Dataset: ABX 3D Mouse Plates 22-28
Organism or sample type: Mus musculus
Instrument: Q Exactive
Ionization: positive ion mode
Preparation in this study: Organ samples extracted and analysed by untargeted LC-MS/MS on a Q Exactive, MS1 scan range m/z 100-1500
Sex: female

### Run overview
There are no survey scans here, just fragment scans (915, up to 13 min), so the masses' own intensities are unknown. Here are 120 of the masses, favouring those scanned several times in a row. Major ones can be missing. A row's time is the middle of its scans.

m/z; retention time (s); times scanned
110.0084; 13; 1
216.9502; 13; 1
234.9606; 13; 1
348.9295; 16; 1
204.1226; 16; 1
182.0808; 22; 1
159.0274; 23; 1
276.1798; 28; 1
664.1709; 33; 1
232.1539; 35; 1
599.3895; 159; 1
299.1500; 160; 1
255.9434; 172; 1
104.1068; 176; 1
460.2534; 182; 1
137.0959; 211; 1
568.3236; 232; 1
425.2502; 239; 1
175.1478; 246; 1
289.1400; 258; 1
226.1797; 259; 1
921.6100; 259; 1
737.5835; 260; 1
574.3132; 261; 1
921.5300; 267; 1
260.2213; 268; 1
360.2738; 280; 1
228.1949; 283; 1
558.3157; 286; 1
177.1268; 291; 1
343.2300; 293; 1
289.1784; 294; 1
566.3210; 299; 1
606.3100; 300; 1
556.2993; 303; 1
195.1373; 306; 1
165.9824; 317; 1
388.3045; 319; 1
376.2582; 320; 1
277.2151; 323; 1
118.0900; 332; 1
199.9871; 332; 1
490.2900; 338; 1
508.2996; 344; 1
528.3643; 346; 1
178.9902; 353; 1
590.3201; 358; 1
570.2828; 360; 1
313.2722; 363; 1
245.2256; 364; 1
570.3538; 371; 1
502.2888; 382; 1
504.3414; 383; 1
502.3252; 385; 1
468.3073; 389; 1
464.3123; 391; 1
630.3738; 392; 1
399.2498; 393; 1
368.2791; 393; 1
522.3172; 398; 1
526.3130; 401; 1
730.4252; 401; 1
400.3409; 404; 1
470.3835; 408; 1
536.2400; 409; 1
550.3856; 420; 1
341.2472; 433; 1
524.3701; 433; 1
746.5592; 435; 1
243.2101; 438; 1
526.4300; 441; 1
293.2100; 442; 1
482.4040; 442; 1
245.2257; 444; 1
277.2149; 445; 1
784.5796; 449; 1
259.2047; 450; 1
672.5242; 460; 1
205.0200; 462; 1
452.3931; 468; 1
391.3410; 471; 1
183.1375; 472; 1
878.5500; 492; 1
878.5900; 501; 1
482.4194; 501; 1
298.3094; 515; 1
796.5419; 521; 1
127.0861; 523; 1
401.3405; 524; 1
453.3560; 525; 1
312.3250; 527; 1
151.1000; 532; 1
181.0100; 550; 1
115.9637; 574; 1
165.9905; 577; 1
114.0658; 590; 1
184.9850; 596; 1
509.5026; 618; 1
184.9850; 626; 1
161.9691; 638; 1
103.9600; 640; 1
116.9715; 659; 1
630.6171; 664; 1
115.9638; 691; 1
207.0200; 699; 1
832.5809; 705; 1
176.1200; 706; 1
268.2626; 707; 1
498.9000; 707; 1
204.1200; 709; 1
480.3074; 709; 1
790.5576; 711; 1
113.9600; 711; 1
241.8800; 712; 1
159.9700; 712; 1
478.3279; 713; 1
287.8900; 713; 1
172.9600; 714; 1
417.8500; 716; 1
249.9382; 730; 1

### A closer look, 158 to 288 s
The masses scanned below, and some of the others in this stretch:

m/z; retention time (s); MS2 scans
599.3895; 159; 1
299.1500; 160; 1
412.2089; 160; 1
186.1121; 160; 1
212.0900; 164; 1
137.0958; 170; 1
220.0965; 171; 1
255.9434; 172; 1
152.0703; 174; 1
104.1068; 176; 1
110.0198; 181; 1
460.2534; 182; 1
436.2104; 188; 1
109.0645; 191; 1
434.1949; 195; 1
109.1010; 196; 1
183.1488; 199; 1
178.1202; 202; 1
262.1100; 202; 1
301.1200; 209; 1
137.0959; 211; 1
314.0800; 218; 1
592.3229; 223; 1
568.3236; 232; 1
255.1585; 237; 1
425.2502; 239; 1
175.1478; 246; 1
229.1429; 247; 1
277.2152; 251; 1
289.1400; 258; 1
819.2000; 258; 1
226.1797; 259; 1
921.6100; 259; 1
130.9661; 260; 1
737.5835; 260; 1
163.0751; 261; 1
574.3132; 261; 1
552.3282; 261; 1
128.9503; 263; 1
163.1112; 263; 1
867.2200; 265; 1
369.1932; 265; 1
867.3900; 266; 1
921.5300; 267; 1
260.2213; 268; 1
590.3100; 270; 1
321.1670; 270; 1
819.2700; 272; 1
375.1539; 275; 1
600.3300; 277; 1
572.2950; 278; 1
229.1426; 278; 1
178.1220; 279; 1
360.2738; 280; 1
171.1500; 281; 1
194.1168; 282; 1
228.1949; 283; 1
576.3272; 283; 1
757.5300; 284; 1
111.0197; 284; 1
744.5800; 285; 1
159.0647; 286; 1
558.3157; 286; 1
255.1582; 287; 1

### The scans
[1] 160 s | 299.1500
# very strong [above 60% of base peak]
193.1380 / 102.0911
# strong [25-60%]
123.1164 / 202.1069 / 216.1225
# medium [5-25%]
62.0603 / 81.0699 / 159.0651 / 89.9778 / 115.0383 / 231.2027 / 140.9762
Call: Fragments with one fitting formula: 159.0651 C7H11O4+, 123.1164 C9H15+, 115.0383 C5H7O3+, 102.0911 C5H12NO+, 81.0699 C6H9+, 62.0603 C2H8NO+. Formula: undetermined. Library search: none.

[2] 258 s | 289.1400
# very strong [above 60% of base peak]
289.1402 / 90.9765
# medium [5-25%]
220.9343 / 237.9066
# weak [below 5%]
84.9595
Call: Tentative composition C15H22NaO4+. A better scan would help confirm this.

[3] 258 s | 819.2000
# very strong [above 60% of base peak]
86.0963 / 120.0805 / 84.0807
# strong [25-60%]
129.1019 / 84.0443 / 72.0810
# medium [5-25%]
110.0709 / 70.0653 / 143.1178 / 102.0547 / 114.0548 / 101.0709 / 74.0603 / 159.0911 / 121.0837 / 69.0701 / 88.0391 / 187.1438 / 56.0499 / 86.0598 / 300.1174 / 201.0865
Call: Fragments with one fitting formula: 159.0911 C10H11N2+, 143.1178 C7H15N2O+, 129.1019 C6H13N2O+, 120.0805 C8H10N+, 114.0548 C5H8NO2+, 110.0709 C5H8N3+, 102.0547 C4H8NO2+, 101.0709 C4H9N2O+, 88.0391 C3H6NO2+, 86.0963 C5H12N+, 86.0598 C4H8NO+, 84.0807 C5H10N+, 84.0443 C4H6NO+, 74.0603 C3H8NO+, 72.0810 C4H10N+, 70.0653 C4H8N+, 69.0701 C5H9+, 56.0499 C3H6N+. Often a marker: 120.0805 (phenylalanine immonium), 110.0709 (histidine immonium), 86.0963 (leucine or isoleucine immonium); isomers are possible. Formula: undetermined. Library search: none.

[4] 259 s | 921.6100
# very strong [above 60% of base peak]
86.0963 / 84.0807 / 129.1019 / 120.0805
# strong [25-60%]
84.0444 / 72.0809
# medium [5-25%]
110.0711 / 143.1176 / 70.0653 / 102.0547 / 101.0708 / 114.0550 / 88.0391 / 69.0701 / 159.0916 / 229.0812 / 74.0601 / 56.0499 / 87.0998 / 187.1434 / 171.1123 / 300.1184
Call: Fragments with one fitting formula: 159.0916 C10H11N2+, 143.1176 C7H15N2O+, 129.1019 C6H13N2O+, 120.0805 C8H10N+, 114.0550 C5H8NO2+, 110.0711 C5H8N3+, 102.0547 C4H8NO2+, 101.0708 C4H9N2O+, 88.0391 C3H6NO2+, 86.0963 C5H12N+, 84.0807 C5H10N+, 84.0444 C4H6NO+, 74.0601 C3H8NO+, 72.0809 C4H10N+, 70.0653 C4H8N+, 69.0701 C5H9+, 56.0499 C3H6N+. Often a marker: 120.0805 (phenylalanine immonium), 110.0711 (histidine immonium), 86.0963 (leucine or isoleucine immonium); isomers are possible. Formula: undetermined. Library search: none.

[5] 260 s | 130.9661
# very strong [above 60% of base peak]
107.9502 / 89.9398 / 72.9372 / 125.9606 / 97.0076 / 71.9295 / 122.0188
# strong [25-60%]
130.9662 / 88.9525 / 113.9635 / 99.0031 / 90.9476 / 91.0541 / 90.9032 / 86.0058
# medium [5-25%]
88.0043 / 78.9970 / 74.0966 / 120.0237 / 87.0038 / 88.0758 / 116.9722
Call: Probably not a sample metabolite as such: iron adduct ion, FeC2H5NO2+. (p = 0.97)

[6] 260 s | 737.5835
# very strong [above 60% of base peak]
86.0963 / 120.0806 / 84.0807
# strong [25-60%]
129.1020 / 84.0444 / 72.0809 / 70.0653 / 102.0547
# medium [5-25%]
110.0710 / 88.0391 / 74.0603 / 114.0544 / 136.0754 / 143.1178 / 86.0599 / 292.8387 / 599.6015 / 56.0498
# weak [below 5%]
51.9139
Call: Fragments with one fitting formula: 143.1178 C7H15N2O+, 136.0754 C8H10NO+, 129.1020 C6H13N2O+, 120.0806 C8H10N+, 114.0544 C5H8NO2+, 110.0710 C5H8N3+, 102.0547 C4H8NO2+, 88.0391 C3H6NO2+, 86.0963 C5H12N+, 86.0599 C4H8NO+, 84.0807 C5H10N+, 84.0444 C4H6NO+, 74.0603 C3H8NO+, 72.0809 C4H10N+, 70.0653 C4H8N+, 56.0498 C3H6N+. Often a marker: 120.0806 (phenylalanine immonium), 110.0710 (histidine immonium), 86.0963 (leucine or isoleucine immonium); isomers are possible. Formula candidates: C39H81N2O10+ 0.11. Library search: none.

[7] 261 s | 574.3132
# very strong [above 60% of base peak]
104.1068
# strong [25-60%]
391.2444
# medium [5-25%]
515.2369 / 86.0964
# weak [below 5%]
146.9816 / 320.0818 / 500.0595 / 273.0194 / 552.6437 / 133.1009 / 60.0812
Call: Tentatively the lipid LPC 18:2;O2 (C26H50NO9P, [M+Na]+). (p = 0.79).
Fragment ions: m/z 86.0964 C5H12N+; m/z 104.1068 C5H14NO+; m/z 146.9816 C2H5NaO4P+; m/z 391.2444 C21H36NaO5+; m/z 515.2369 C23H41NaO9P+ (loss of C3H9N)

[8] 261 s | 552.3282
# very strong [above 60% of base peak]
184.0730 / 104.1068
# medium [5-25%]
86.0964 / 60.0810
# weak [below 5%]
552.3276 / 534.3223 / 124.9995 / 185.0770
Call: Tentatively the lipid LPC 18:2;O2 (C26H50NO9P, [M+H]+). (p = 0.91).
Fragment ions: m/z 60.0810 C3H10N+; m/z 86.0964 C5H12N+; m/z 104.1068 C5H14NO+; m/z 184.0730 C5H15NO4P+; m/z 552.3276 C26H51NO9P+ precursor

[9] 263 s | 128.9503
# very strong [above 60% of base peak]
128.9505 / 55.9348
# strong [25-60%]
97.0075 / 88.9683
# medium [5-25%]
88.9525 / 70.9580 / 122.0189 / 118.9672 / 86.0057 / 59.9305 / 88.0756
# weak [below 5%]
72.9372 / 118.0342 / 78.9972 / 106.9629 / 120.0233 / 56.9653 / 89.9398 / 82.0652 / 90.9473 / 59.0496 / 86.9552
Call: Reads as inorganic or metal-containing ion. (p = 0.80)

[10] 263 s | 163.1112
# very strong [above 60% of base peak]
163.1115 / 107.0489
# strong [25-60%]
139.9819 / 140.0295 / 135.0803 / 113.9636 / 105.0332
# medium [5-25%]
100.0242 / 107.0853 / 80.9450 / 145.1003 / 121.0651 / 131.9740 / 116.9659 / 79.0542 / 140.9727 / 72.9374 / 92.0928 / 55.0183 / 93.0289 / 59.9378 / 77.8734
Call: Ion formula C11H15O+; adduct and structure open. Possibly formed in the source.

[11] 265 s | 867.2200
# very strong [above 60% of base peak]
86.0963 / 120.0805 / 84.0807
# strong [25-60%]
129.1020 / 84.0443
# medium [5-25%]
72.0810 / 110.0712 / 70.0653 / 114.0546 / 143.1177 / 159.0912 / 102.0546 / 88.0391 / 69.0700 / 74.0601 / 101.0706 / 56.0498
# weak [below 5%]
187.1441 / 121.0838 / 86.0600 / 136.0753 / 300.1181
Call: Fragments with one fitting formula: 159.0912 C10H11N2+, 143.1177 C7H15N2O+, 129.1020 C6H13N2O+, 120.0805 C8H10N+, 114.0546 C5H8NO2+, 110.0712 C5H8N3+, 102.0546 C4H8NO2+, 101.0706 C4H9N2O+, 88.0391 C3H6NO2+, 86.0963 C5H12N+, 84.0807 C5H10N+, 84.0443 C4H6NO+, 74.0601 C3H8NO+, 72.0810 C4H10N+, 70.0653 C4H8N+, 69.0700 C5H9+, 56.0498 C3H6N+. Often a marker: 120.0805 (phenylalanine immonium), 110.0712 (histidine immonium), 86.0963 (leucine or isoleucine immonium); isomers are possible. Formula: undetermined. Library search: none.

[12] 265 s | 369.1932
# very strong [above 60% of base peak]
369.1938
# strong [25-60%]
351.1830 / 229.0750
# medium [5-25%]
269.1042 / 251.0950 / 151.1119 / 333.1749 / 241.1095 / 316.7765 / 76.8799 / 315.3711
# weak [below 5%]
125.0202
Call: Reads as metal adduct ion. (p = 0.56)

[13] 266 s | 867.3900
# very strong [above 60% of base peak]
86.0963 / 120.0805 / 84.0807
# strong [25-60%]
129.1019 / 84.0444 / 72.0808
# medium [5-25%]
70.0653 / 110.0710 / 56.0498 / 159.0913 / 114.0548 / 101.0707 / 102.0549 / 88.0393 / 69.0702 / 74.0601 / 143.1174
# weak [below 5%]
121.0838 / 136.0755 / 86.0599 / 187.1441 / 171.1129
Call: Fragments with one fitting formula: 159.0913 C10H11N2+, 129.1019 C6H13N2O+, 120.0805 C8H10N+, 114.0548 C5H8NO2+, 110.0710 C5H8N3+, 102.0549 C4H8NO2+, 101.0707 C4H9N2O+, 88.0393 C3H6NO2+, 86.0963 C5H12N+, 84.0807 C5H10N+, 84.0444 C4H6NO+, 74.0601 C3H8NO+, 72.0808 C4H10N+, 70.0653 C4H8N+, 69.0702 C5H9+, 56.0498 C3H6N+. Often a marker: 120.0805 (phenylalanine immonium), 110.0710 (histidine immonium), 86.0963 (leucine or isoleucine immonium); isomers are possible. Formula: undetermined. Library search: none.

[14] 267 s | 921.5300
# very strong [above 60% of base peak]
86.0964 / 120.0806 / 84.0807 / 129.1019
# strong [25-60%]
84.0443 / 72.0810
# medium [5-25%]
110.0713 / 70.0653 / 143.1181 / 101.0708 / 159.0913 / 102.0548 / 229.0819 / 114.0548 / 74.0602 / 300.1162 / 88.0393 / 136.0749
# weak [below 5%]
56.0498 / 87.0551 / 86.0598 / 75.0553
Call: Fragments with one fitting formula: 159.0913 C10H11N2+, 143.1181 C7H15N2O+, 129.1019 C6H13N2O+, 120.0806 C8H10N+, 114.0548 C5H8NO2+, 110.0713 C5H8N3+, 102.0548 C4H8NO2+, 101.0708 C4H9N2O+, 88.0393 C3H6NO2+, 86.0964 C5H12N+, 84.0807 C5H10N+, 84.0443 C4H6NO+, 74.0602 C3H8NO+, 72.0810 C4H10N+, 70.0653 C4H8N+. Often a marker: 120.0806 (phenylalanine immonium), 110.0713 (histidine immonium), 86.0964 (leucine or isoleucine immonium); isomers are possible. Formula: undetermined. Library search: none.

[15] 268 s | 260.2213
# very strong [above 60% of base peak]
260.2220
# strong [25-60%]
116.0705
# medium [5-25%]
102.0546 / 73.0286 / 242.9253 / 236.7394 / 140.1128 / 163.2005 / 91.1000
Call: Ion C14H30NO3+, likely [M+H]+ of C14H29NO3; structure open. (p = 0.86).
Fragment ions: m/z 73.0286 C3H5O2+; m/z 102.0546 C4H8NO2+; m/z 116.0705 C5H10NO2+; m/z 260.2220 C14H30NO3+ precursor

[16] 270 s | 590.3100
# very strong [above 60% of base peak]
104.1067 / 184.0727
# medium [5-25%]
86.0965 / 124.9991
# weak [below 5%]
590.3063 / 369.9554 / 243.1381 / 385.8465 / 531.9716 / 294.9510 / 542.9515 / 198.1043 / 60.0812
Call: Tentative composition C28H49NO10P+. (p = 0.75).
Fragment ions: m/z 86.0965 C5H12N+; m/z 104.1067 C5H14NO+; m/z 124.9991 C2H6O4P+; m/z 184.0727 C5H15NO4P+; m/z 243.1381 C16H19O2+; m/z 590.3063 C28H49NO10P+ precursor

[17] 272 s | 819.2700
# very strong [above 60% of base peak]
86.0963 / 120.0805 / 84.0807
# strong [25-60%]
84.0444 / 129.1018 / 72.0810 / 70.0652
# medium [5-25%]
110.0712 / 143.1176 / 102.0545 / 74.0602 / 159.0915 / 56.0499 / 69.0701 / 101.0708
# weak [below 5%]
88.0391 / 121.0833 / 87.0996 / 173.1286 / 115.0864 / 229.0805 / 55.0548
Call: Fragments with one fitting formula: 159.0915 C10H11N2+, 143.1176 C7H15N2O+, 129.1018 C6H13N2O+, 120.0805 C8H10N+, 110.0712 C5H8N3+, 102.0545 C4H8NO2+, 101.0708 C4H9N2O+, 86.0963 C5H12N+, 84.0807 C5H10N+, 84.0444 C4H6NO+, 74.0602 C3H8NO+, 72.0810 C4H10N+, 70.0652 C4H8N+, 69.0701 C5H9+, 56.0499 C3H6N+. Often a marker: 120.0805 (phenylalanine immonium), 110.0712 (histidine immonium), 84.0807 (lysine or pipecolate immonium); isomers are possible. Formula: undetermined. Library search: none.

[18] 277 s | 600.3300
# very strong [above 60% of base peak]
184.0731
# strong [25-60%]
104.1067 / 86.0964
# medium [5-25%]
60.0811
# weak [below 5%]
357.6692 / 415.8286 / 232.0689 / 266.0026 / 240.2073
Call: Ion C30H51NO9P+, likely [M+H]+ of C30H50NO9P; structure open. (p = 0.71). Class: Glycerophospholipids.
Fragment ions: m/z 60.0811 C3H10N+; m/z 86.0964 C5H12N+; m/z 104.1067 C5H14NO+; m/z 184.0731 C5H15NO4P+

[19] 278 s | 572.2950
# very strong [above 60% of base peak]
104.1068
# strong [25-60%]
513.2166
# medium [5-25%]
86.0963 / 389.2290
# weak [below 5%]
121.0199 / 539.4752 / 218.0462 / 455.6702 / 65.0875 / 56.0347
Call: Tentative composition C26H48NNaO9P+. (p = 0.56).
Fragment ions: m/z 86.0963 C5H12N+; m/z 104.1068 C5H14NO+

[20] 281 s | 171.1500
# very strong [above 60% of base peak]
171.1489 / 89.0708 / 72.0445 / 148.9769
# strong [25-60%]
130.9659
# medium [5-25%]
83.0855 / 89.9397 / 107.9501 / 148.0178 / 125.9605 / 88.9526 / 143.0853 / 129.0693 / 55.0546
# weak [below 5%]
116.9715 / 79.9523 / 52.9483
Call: Fragments with one fitting formula: 89.0708 C3H9N2O+, 83.0855 C6H11+, 72.0445 C3H6NO+, 55.0546 C4H7+. Formula: undetermined. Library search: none.

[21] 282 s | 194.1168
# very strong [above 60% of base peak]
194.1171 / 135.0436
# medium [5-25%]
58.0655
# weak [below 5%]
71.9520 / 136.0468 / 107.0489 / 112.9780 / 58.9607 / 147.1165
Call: Ion C11H16NO2+, likely [M]+ of C11H16NO2; structure open. (p = 0.78).
Fragment ions: m/z 58.0655 C3H8N+; m/z 135.0436 C8H7O2+ (loss of C3H9N); m/z 194.1171 C11H16NO2+ precursor
Ranked candidates for C11H16NO2 [M]+: (4-carboxyphenyl)methyl-trimethylazanium, C[N+](C)(C)Cc1ccc(C(=O)O)cc1 (48%); (3-carboxyphenyl)methyl-trimethylazanium, C[N+](C)(C)Cc1cccc(C(=O)O)c1 (3%); something else (49%)

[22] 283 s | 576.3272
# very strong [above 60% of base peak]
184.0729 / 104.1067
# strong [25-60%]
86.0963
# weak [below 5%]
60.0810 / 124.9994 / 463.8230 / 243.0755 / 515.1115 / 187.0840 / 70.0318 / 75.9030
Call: Ion C28H51NO9P+, likely [M+H]+ of C28H50NO9P; structure open. (p = 0.97). Class: Glycerophospholipids.
Fragment ions: m/z 60.0810 C3H10N+; m/z 86.0963 C5H12N+; m/z 104.1067 C5H14NO+; m/z 124.9994 C2H6O4P+; m/z 184.0729 C5H15NO4P+

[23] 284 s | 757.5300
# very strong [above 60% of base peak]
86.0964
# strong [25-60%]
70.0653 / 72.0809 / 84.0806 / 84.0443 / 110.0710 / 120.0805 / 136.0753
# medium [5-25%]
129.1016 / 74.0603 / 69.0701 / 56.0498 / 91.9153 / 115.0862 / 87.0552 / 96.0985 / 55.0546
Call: Fragments with one fitting formula: 136.0753 C8H10NO+, 120.0805 C8H10N+, 115.0862 C5H11N2O+, 110.0710 C5H8N3+, 87.0552 C3H7N2O+, 86.0964 C5H12N+, 84.0806 C5H10N+, 84.0443 C4H6NO+, 74.0603 C3H8NO+, 72.0809 C4H10N+, 70.0653 C4H8N+, 69.0701 C5H9+, 56.0498 C3H6N+, 55.0546 C4H7+. Often a marker: 136.0753 (tyrosine immonium), 120.0805 (phenylalanine immonium), 110.0710 (histidine immonium); isomers are possible. Formula: undetermined. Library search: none.

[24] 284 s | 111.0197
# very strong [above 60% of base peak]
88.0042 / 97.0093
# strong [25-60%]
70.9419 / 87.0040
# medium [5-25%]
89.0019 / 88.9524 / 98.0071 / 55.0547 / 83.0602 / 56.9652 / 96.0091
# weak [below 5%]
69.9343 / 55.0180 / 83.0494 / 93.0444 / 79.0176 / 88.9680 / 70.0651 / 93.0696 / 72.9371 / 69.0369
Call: Formula: undetermined. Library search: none.

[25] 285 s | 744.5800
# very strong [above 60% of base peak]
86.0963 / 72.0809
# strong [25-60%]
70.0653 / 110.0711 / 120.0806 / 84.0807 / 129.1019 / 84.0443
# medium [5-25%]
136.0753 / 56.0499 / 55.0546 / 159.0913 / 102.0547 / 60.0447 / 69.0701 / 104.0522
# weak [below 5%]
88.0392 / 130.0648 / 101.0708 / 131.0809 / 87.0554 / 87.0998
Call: Fragments with one fitting formula: 159.0913 C10H11N2+, 136.0753 C8H10NO+, 129.1019 C6H13N2O+, 120.0806 C8H10N+, 110.0711 C5H8N3+, 102.0547 C4H8NO2+, 86.0963 C5H12N+, 84.0807 C5H10N+, 84.0443 C4H6NO+, 72.0809 C4H10N+, 70.0653 C4H8N+, 69.0701 C5H9+, 60.0447 C2H6NO+, 56.0499 C3H6N+, 55.0546 C4H7+. Often a marker: 136.0753 (tyrosine immonium), 120.0806 (phenylalanine immonium), 110.0711 (histidine immonium); isomers are possible. Formula: undetermined. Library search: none.

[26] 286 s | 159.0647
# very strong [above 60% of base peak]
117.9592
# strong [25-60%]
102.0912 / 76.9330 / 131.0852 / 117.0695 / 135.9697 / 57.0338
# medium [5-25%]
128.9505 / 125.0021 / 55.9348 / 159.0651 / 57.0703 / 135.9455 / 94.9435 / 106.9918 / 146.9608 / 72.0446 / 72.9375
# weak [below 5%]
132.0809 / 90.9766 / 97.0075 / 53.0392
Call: Tentative composition C7H11O4+. A better scan would help confirm this.

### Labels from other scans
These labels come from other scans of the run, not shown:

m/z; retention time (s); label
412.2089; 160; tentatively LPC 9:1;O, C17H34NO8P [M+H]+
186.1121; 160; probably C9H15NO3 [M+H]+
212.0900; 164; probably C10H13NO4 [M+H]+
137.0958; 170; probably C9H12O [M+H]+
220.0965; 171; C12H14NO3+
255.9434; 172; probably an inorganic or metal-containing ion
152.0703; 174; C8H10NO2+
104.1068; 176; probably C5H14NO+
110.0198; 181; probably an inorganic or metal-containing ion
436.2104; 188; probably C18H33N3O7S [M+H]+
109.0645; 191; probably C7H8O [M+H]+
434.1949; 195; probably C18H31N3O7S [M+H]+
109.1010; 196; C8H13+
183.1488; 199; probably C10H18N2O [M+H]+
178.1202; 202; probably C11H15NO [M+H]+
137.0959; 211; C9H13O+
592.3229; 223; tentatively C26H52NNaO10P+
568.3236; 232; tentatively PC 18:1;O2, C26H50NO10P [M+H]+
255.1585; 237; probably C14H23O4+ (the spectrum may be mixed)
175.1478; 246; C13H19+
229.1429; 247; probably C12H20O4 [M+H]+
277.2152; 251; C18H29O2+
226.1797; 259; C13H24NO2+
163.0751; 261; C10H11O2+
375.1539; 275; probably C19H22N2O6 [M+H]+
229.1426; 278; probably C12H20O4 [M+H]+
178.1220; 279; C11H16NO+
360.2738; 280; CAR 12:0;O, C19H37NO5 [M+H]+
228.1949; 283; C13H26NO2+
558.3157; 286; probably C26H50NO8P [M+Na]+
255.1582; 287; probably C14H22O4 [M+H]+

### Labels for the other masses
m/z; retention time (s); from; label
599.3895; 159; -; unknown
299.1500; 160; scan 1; unknown
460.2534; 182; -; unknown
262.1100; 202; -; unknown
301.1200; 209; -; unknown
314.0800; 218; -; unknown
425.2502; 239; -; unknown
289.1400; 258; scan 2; tentatively C15H22NaO4+
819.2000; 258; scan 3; unknown
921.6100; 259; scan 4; unknown
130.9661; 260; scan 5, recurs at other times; probably an iron adduct ion (perhaps background, or a peak's tail)
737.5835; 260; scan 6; unknown
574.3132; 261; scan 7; tentatively LPC 18:2;O2, C26H50NO9P [M+Na]+
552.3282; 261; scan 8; tentatively LPC 18:2;O2, C26H50NO9P [M+H]+
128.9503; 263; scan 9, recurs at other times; probably an inorganic or metal-containing ion (perhaps background, or a peak's tail)
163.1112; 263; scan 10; probably C11H15O+
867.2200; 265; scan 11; unknown
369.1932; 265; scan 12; probably a metal adduct ion
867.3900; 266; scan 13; unknown
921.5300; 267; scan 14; unknown
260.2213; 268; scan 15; probably C14H29NO3 [M+H]+
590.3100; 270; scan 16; tentatively C28H49NO10P+
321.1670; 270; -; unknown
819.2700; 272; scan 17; unknown
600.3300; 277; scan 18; probably C30H50NO9P [M+H]+
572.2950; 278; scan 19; tentatively C26H48NNaO9P+
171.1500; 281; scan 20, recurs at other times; unknown (perhaps background, or a peak's tail)
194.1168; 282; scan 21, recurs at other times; probably C11H16NO2 [M]+ (perhaps background, or a peak's tail)
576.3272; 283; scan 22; probably C28H50NO9P [M+H]+
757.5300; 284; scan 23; unknown
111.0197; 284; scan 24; unknown
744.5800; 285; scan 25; unknown
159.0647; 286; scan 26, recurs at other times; tentatively C7H11O4+ (perhaps background, or a peak's tail)